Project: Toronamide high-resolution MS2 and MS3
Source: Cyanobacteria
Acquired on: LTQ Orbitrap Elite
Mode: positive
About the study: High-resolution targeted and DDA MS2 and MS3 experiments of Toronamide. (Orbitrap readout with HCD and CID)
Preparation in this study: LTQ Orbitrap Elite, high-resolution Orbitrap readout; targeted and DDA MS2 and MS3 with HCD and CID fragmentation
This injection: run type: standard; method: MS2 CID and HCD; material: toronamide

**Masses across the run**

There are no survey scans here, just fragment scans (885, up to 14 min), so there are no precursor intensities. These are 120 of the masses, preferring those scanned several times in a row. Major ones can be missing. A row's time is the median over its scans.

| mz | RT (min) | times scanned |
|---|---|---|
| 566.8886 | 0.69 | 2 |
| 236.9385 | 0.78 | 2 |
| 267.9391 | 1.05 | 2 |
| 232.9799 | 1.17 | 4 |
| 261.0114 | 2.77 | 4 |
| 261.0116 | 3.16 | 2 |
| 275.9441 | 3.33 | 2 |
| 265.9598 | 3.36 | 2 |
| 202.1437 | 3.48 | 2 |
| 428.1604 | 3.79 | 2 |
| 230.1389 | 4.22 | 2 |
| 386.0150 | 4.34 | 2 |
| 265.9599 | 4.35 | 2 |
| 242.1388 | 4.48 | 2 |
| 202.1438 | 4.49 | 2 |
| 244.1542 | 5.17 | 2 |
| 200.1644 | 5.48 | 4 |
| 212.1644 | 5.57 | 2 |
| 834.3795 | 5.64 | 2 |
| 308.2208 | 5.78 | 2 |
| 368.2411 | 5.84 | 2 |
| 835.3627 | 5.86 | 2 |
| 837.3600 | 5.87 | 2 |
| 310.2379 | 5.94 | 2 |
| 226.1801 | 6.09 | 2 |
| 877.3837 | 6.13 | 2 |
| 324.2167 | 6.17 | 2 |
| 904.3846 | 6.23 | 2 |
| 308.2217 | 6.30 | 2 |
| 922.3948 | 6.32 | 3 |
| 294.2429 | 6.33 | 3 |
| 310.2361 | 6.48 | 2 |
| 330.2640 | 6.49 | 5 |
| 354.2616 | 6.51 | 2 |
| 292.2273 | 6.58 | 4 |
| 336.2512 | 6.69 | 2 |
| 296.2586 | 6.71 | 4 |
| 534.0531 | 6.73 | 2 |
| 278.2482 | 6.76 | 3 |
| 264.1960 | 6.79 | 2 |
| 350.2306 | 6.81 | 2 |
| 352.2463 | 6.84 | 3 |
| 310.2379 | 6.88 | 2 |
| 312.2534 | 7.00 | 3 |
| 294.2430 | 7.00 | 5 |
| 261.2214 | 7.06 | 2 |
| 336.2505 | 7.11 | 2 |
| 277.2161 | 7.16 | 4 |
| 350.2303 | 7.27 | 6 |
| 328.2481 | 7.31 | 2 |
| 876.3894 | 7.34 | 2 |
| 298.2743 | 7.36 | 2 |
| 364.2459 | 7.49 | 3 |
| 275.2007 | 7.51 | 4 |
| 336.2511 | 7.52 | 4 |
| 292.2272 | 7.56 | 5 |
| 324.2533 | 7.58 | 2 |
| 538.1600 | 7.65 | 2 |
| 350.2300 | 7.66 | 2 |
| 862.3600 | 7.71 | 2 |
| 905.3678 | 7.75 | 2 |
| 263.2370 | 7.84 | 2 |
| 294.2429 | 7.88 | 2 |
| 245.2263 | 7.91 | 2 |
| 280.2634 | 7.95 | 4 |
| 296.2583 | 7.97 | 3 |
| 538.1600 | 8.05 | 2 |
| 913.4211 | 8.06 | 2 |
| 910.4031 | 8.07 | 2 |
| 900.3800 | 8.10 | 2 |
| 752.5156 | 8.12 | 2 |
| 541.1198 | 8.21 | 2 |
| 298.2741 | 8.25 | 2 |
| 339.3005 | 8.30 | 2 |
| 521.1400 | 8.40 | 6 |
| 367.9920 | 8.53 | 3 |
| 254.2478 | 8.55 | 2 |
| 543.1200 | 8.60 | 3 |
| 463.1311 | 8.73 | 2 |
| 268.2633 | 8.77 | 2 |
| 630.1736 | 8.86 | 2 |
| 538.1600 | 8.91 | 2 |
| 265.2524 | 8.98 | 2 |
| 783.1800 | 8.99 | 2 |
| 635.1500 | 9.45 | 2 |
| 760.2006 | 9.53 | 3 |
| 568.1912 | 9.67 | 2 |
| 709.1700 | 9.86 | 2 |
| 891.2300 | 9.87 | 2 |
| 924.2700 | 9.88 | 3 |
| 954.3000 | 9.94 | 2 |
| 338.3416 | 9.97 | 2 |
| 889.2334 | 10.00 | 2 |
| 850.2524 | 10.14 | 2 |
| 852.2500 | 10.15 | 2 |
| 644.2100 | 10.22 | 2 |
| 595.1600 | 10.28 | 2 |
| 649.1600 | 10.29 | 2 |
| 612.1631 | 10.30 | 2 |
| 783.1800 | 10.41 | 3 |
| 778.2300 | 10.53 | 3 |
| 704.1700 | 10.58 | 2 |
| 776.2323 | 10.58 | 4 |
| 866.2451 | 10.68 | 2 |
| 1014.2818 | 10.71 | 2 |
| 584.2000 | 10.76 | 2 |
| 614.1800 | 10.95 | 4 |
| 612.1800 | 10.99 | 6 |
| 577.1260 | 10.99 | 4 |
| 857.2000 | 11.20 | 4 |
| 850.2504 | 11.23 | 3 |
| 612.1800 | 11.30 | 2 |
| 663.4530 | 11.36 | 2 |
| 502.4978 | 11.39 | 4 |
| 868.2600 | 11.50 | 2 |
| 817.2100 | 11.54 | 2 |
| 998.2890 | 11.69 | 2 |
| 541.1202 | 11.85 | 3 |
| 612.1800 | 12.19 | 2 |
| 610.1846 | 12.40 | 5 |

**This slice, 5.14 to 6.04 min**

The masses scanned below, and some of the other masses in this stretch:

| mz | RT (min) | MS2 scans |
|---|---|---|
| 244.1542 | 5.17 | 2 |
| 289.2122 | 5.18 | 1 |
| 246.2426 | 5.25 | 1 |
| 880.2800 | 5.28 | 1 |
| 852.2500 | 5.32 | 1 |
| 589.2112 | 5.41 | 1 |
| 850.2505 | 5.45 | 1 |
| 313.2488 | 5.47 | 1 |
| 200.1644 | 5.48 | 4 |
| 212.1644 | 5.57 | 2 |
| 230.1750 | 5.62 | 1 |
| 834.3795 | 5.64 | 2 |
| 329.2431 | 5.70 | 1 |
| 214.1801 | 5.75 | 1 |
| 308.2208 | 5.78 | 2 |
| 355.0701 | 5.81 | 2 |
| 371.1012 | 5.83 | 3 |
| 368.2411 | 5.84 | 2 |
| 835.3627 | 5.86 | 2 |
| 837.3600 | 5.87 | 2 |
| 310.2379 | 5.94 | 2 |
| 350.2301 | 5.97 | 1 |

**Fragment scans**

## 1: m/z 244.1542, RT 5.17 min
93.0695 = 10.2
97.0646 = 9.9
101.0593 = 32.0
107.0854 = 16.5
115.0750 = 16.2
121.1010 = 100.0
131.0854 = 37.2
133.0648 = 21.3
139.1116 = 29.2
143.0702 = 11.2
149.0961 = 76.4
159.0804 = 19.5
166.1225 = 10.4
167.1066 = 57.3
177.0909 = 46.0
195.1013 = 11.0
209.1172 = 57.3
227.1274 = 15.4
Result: The ion is C12H22NO4+.
Assigned peaks:
- 93.0695: C7H9+ (C5H13NO4 lost)
- 97.0646: C6H9O+ (C6H13NO3 lost)
- 101.0593: C5H9O2+ (C7H13NO2 lost)
- 107.0854: C8H11+ (C4H11NO4 lost)
- 115.0750: C6H11O2+ (C6H11NO2 lost)
- 121.1010: C9H13+ (C3H9NO4 lost)
- 131.0854: C10H11+
- 133.0648: C9H9O+
- 139.1116: C9H15O+ (C3H7NO3 lost)
- 143.0702: C7H11O3+ (C5H11NO lost)
- 149.0961: C10H13O+
- 159.0804: C11H11O+
- 166.1225: C10H16NO+ (C2H6O3 lost)
- 167.1066: C10H15O2+ (C2H7NO2 lost)
- 177.0909: C11H13O2+
- 195.1013: C11H15O3+
- 209.1172: C12H17O3+ (H2O + NH3 lost)
- 227.1274: C12H19O4+ (NH3 lost)

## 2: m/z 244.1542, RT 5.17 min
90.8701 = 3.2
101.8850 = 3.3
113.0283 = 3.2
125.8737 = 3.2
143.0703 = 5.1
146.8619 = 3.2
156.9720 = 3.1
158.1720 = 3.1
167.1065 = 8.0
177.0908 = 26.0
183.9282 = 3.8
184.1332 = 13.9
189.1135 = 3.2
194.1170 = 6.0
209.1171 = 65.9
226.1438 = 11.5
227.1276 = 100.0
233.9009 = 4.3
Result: The ion is C12H22NO4+.
Assigned peaks:
- 143.0703: C7H11O3+ (C5H11NO lost)
- 167.1065: C10H15O2+ (C2H7NO2 lost)
- 177.0908: C11H13O2+
- 184.1332: C10H18NO2+ (C2H4O2 lost)
- 194.1170: C11H16NO2+
- 209.1171: C12H17O3+ (H2O + NH3 lost)
- 226.1438: C12H20NO3+ (H2O lost)
- 227.1276: C12H19O4+ (NH3 lost)

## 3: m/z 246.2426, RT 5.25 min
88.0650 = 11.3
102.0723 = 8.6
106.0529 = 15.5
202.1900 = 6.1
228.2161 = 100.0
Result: Best ion formula, uncertain: C14H32NO2+. Some main peaks are unassigned, so the spectrum may be mixed.

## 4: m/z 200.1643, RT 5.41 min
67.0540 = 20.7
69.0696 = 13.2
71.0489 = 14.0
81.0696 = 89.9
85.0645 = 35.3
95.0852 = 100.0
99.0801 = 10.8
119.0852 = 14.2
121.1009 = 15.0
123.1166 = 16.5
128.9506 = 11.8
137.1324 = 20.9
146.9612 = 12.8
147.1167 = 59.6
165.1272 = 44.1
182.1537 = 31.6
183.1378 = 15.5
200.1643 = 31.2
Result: The ion is C11H22NO2+.
Assigned peaks:
- 67.0540: C5H7+ (C6H15NO2 lost)
- 69.0696: C5H9+ (C6H13NO2 lost)
- 71.0489: C4H7O+ (C7H15NO lost)
- 81.0696: C6H9+ (C5H13NO2 lost)
- 85.0645: C5H9O+ (C6H13NO lost)
- 95.0852: C7H11+ (C4H11NO2 lost)
- 99.0801: C6H11O+ (C5H11NO lost)
- 119.0852: C9H11+
- 121.1009: C9H13+
- 123.1166: C9H15+ (C2H7NO2 lost)
- 137.1324: C10H17+ (CH5NO2 lost)
- 147.1167: C11H15+ (2 H2O + NH3 lost)
- 165.1272: C11H17O+ (H2O + NH3 lost)
- 182.1537: C11H20NO+ (H2O lost)
- 183.1378: C11H19O2+ (NH3 lost)
- 200.1643: precursor

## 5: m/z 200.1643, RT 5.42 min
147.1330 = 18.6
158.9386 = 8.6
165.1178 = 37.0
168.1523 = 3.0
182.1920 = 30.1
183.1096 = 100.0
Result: Best ion formula, uncertain: C11H22NO2+. Some main peaks are unassigned, so the spectrum may be mixed.

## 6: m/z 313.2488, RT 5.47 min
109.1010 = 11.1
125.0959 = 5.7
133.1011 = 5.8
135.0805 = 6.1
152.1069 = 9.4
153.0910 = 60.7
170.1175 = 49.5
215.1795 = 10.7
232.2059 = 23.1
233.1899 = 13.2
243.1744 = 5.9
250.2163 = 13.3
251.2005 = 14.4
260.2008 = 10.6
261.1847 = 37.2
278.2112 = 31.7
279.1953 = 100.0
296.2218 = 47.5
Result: Losses from the precursor: NH3 to 296.2218, H2O + NH3 to 278.2112. Candidate ion formulas, none certain: C17H33N2O3+, score 0.93. The first would be C17H32N2O3 as [M+H]+. If C17H33N2O3+: fragments: 296.2218 C17H30NO3+, 278.2112 C17H28NO2+, 260.2008 C17H26NO+, 251.2005 C16H27O2+, 250.2163 C16H28NO+, 233.1899 C16H25O+, 232.2059 C16H26N+, 215.1795 C16H23+, 170.1175 C9H16NO2+, 153.0910 C9H13O2+, 152.1069 C9H14NO+, 135.0805 C9H11O+, 133.1011 C10H13+, 125.0959 C8H13O+, 109.1010 C8H13+.

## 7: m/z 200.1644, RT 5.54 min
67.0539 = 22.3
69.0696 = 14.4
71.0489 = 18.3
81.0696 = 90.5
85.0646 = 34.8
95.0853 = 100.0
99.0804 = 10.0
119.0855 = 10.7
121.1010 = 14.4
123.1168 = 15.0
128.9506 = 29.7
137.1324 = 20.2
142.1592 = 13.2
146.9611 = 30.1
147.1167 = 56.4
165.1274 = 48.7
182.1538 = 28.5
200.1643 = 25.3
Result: The ion is C11H22NO2+.
Assigned peaks:
- 67.0539: C5H7+ (C6H15NO2 lost)
- 69.0696: C5H9+ (C6H13NO2 lost)
- 71.0489: C4H7O+ (C7H15NO lost)
- 81.0696: C6H9+ (C5H13NO2 lost)
- 85.0646: C5H9O+ (C6H13NO lost)
- 95.0853: C7H11+ (C4H11NO2 lost)
- 99.0804: C6H11O+ (C5H11NO lost)
- 119.0855: C9H11+
- 121.1010: C9H13+
- 123.1168: C9H15+ (C2H7NO2 lost)
- 137.1324: C10H17+ (CH5NO2 lost)
- 142.1592: C9H20N+ (C2H2O2 lost)
- 147.1167: C11H15+ (2 H2O + NH3 lost)
- 165.1274: C11H17O+ (H2O + NH3 lost)
- 182.1538: C11H20NO+ (H2O lost)
- 200.1643: precursor

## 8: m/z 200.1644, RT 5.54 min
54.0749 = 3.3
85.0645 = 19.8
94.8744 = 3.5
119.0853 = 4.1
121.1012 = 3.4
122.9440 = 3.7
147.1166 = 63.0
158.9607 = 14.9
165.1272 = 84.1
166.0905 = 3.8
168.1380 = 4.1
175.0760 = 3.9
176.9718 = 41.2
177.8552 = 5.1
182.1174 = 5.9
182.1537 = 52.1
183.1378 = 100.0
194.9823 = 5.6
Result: The ion is C11H22NO2+.
Assigned peaks:
- 85.0645: C5H9O+ (C6H13NO lost)
- 119.0853: C9H11+
- 147.1166: C11H15+ (2 H2O + NH3 lost)
- 165.1272: C11H17O+ (H2O + NH3 lost)
- 168.1380: C10H18NO+ (CH4O lost)
- 182.1537: C11H20NO+ (H2O lost)
- 183.1378: C11H19O2+ (NH3 lost)

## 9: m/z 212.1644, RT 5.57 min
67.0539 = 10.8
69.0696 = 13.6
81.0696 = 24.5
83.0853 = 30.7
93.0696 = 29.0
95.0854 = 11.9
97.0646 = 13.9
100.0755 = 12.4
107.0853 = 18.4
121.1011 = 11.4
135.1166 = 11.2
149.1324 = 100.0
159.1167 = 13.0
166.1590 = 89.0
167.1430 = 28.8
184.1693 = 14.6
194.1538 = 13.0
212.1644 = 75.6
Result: The ion is C12H22NO2+.
Assigned peaks:
- 67.0539: C5H7+ (C7H15NO2 lost)
- 69.0696: C5H9+ (C7H13NO2 lost)
- 81.0696: C6H9+ (C6H13NO2 lost)
- 83.0853: C6H11+ (C6H11NO2 lost)
- 93.0696: C7H9+ (C5H13NO2 lost)
- 95.0854: C7H11+ (C5H11NO2 lost)
- 97.0646: C6H9O+ (C6H13NO lost)
- 100.0755: C5H10NO+ (C7H12O lost)
- 107.0853: C8H11+ (C4H11NO2 lost)
- 121.1011: C9H13+ (C3H9NO2 lost)
- 135.1166: C10H15+ (C2H7NO2 lost)
- 149.1324: C11H17+ (CH5NO2 lost)
- 159.1167: C12H15+ (2 H2O + NH3 lost)
- 166.1590: C11H20N+ (CH2O2 lost)
- 167.1430: C11H19O+ (CH3NO lost)
- 184.1693: C11H22NO+ (CO lost)
- 194.1538: C12H20NO+ (H2O lost)
- 212.1644: precursor
Structure candidates, most likely first:
- azacyclotridecane-2,13-dione, O=C1CCCCCCCCCCC(=O)N1 as [M+H]+ 16%
- 12-amino-12-oxododecanoic acid, NC(=O)CCCCCCCCCCC(=O)O as [M+H-H2O]+ (in silico) 9%
- other 75%

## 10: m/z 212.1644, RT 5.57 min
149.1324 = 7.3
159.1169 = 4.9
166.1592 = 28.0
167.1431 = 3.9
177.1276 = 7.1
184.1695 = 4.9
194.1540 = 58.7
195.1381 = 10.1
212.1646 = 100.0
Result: The ion is C12H22NO2+.
Assigned peaks:
- 149.1324: C11H17+ (CH5NO2 lost)
- 159.1169: C12H15+ (2 H2O + NH3 lost)
- 166.1592: C11H20N+ (CH2O2 lost)
- 167.1431: C11H19O+ (CH3NO lost)
- 177.1276: C12H17O+ (H2O + NH3 lost)
- 184.1695: C11H22NO+ (CO lost)
- 194.1540: C12H20NO+ (H2O lost)
- 195.1381: C12H19O2+ (NH3 lost)
- 212.1646: precursor
Structure candidates for C12H21NO2 [M+H]+, most likely first:
- azacyclotridecane-2,13-dione, O=C1CCCCCCCCCCC(=O)N1 45%
- 3-heptylpiperidine-2,6-dione, CCCCCCCC1CCC(=O)NC1=O 4%
- other 51%

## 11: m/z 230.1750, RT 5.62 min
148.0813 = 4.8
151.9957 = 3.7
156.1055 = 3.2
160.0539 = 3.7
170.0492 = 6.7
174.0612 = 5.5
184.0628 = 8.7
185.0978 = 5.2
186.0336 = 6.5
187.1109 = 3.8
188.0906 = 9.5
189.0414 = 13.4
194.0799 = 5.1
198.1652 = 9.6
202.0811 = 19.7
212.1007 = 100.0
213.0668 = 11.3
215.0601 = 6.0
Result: Best ion formula, uncertain: C12H24NO3+. Some main peaks are unassigned, so the spectrum may be mixed.

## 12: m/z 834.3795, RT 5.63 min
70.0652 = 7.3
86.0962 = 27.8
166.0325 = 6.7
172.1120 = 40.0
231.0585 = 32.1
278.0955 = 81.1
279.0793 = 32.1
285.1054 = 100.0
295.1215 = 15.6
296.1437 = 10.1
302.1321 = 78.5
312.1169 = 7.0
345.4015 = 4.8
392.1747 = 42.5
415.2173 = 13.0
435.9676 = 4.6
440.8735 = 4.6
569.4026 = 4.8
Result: By mass alone: 172.1120 C12H14N+, 86.0962 C5H12N+, 70.0652 C4H8N+. Often a marker: 86.0962 (leucine or isoleucine immonium); isomers are possible.

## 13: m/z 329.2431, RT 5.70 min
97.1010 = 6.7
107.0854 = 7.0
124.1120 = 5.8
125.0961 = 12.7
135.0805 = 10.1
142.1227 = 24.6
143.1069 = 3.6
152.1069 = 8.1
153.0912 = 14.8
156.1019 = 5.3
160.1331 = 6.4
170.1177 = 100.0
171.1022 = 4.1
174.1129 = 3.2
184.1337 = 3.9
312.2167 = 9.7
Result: The ion is C17H33N2O4+.
Assigned peaks:
- 97.1010: C7H13+
- 107.0854: C8H11+
- 124.1120: C8H14N+
- 125.0961: C8H13O+
- 135.0805: C9H11O+
- 142.1227: C8H16NO+ (C9H17NO3 lost)
- 152.1069: C9H14NO+ (C8H19NO3 lost)
- 153.0912: C9H13O2+ (C8H20N2O2 lost)
- 156.1019: C8H14NO2+ (C9H19NO2 lost)
- 160.1331: C8H18NO2+ (C9H15NO2 lost)
- 170.1177: C9H16NO2+ (C8H17NO2 lost)
- 171.1022: C9H15O3+ (C8H18N2O lost)
- 312.2167: C17H30NO4+ (NH3 lost)

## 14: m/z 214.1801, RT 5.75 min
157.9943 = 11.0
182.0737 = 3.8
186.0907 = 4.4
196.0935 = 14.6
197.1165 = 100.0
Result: Best ion formula, uncertain: C12H24NO2+. Some main peaks are unassigned, so the spectrum may be mixed.

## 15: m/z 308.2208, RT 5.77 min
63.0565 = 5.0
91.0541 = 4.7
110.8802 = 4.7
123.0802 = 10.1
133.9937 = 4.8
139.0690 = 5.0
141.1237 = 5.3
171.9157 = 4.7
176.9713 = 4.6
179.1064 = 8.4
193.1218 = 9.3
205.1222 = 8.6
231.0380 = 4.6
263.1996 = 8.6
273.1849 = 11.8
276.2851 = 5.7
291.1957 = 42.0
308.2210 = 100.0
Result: Losses from the precursor: CH3NO to 263.1996. By mass alone: 123.0802 C8H11O+, 91.0541 C7H7+.

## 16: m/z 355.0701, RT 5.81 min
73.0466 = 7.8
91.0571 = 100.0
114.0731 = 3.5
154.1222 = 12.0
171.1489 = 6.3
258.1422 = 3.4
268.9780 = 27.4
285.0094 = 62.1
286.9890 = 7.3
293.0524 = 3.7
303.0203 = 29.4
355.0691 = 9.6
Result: Likely siloxane background ion.

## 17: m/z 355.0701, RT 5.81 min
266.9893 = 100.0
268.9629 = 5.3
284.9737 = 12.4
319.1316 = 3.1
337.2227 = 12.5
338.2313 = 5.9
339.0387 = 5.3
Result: Likely siloxane background ion. This scan alone may not settle the call.

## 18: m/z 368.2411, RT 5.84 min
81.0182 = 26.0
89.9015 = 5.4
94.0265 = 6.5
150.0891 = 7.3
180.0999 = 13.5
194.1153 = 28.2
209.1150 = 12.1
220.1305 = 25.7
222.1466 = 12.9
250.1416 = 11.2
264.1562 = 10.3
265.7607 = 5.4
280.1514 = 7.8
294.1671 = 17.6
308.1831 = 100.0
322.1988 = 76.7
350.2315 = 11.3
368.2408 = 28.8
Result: Best ion formula, uncertain: C18H35NNaO5+. This ion alone may not settle the call.
Assigned peaks:
- 94.0265: C3H5NNaO+
- 150.0891: C7H13NNaO+
- 180.0999: C8H15NNaO2+ (C10H20O3 lost)
- 194.1153: C9H17NNaO2+ (C9H18O3 lost)
- 209.1150: C10H18NaO3+ (C8H17NO2 lost)
- 220.1305: C11H19NNaO2+ (C7H16O3 lost)
- 222.1466: C11H21NNaO2+ (C7H14O3 lost)
- 250.1416: C12H21NNaO3+ (C6H14O2 lost)
- 264.1562: C13H23NNaO3+ (C5H12O2 lost)
- 280.1514: C13H23NNaO4+ (C5H12O lost)
- 294.1671: C14H25NNaO4+ (C4H10O lost)
- 308.1831: C15H27NNaO4+ (C3H8O lost)
- 322.1988: C16H29NNaO4+ (C2H6O lost)
- 368.2408: precursor

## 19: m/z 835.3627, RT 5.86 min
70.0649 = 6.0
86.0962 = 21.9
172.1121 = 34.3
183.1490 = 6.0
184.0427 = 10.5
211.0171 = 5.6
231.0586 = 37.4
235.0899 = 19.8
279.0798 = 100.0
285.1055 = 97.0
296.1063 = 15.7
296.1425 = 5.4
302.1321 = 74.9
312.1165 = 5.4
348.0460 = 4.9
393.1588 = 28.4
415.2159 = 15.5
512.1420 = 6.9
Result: By mass alone: 172.1121 C12H14N+, 86.0962 C5H12N+, 70.0649 C4H8N+. Often a marker: 86.0962 (leucine or isoleucine immonium); isomers are possible.

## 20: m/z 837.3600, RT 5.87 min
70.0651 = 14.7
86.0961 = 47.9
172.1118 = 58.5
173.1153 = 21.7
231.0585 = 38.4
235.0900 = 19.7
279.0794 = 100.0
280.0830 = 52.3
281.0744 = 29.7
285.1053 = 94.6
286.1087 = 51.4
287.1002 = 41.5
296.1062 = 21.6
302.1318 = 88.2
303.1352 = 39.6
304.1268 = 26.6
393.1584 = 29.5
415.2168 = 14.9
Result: By mass alone: 172.1118 C12H14N+, 86.0961 C5H12N+, 70.0651 C4H8N+. Often a marker: 86.0961 (leucine or isoleucine immonium); isomers are possible.

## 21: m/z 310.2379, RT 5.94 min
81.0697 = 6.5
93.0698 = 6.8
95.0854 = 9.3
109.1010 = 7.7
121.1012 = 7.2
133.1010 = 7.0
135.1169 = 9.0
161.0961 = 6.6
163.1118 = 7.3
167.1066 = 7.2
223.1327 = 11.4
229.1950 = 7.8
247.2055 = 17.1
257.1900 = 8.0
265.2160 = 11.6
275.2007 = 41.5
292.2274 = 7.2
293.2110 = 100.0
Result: The ion is C18H32NO3+.
Assigned peaks:
- 81.0697: C6H9+
- 93.0698: C7H9+
- 95.0854: C7H11+
- 109.1010: C8H13+
- 121.1012: C9H13+ (C9H19NO3 lost)
- 133.1010: C10H13+ (C8H19NO3 lost)
- 135.1169: C10H15+ (C8H17NO3 lost)
- 161.0961: C11H13O+
- 163.1118: C11H15O+ (C7H17NO2 lost)
- 167.1066: C10H15O2+ (C8H17NO lost)
- 223.1327: C13H19O3+ (C5H13N lost)
- 229.1950: C17H25+
- 247.2055: C17H27O+ (CH5NO2 lost)
- 257.1900: C18H25O+ (2 H2O + NH3 lost)
- 265.2160: C17H29O2+ (CH3NO lost)
- 275.2007: C18H27O2+ (H2O + NH3 lost)
- 292.2274: C18H30NO2+ (H2O lost)
- 293.2110: C18H29O3+ (NH3 lost)

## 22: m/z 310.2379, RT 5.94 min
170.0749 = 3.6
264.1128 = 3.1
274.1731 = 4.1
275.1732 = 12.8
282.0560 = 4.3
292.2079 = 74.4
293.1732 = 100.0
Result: The ion is C18H32NO3+. This scan alone may not settle the call. Some main peaks are unassigned, so the spectrum may be mixed.

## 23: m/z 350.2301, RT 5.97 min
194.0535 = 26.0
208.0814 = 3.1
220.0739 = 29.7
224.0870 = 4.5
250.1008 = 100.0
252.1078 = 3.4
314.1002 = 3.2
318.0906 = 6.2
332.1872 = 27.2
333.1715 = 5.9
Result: Best ion formula, uncertain: C18H33NNaO4+. This scan alone may not settle the call. Some main peaks are unassigned, so the spectrum may be mixed.

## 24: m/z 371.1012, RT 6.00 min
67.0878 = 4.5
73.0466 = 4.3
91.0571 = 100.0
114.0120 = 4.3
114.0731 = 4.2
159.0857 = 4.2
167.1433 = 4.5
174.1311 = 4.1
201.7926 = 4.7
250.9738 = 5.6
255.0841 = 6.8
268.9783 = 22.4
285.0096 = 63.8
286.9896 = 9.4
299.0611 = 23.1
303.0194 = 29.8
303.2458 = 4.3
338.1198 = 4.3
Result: Likely siloxane background ion.

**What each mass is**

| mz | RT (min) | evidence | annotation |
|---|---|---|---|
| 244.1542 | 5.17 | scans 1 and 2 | C12H22NO4+ |
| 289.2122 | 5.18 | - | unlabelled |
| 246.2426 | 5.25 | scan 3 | tentatively C14H32NO2+ (the spectrum may be mixed) |
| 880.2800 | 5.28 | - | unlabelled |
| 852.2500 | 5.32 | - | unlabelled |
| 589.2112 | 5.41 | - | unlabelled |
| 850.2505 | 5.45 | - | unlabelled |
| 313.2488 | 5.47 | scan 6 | unlabelled |
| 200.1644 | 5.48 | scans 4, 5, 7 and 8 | C11H22NO2+ |
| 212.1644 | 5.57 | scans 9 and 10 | C12H22NO2+ |
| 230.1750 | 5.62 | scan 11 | tentatively C12H24NO3+ (the spectrum may be mixed) |
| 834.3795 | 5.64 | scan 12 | unlabelled |
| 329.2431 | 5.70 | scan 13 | C17H33N2O4+ |
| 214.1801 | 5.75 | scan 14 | tentatively C12H24NO2+ (the spectrum may be mixed) |
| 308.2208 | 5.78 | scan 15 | unlabelled |
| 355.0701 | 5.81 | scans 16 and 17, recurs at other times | probably a siloxane background ion (perhaps background, or a peak's tail) |
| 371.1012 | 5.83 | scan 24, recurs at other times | probably a siloxane background ion (perhaps background, or a peak's tail) |
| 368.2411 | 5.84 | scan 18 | tentatively C18H35NNaO5+ |
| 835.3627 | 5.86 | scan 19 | unlabelled |
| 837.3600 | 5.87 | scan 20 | unlabelled |
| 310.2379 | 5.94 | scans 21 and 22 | C18H32NO3+ |
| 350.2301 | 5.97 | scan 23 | tentatively C18H33NNaO4+ (the spectrum may be mixed) |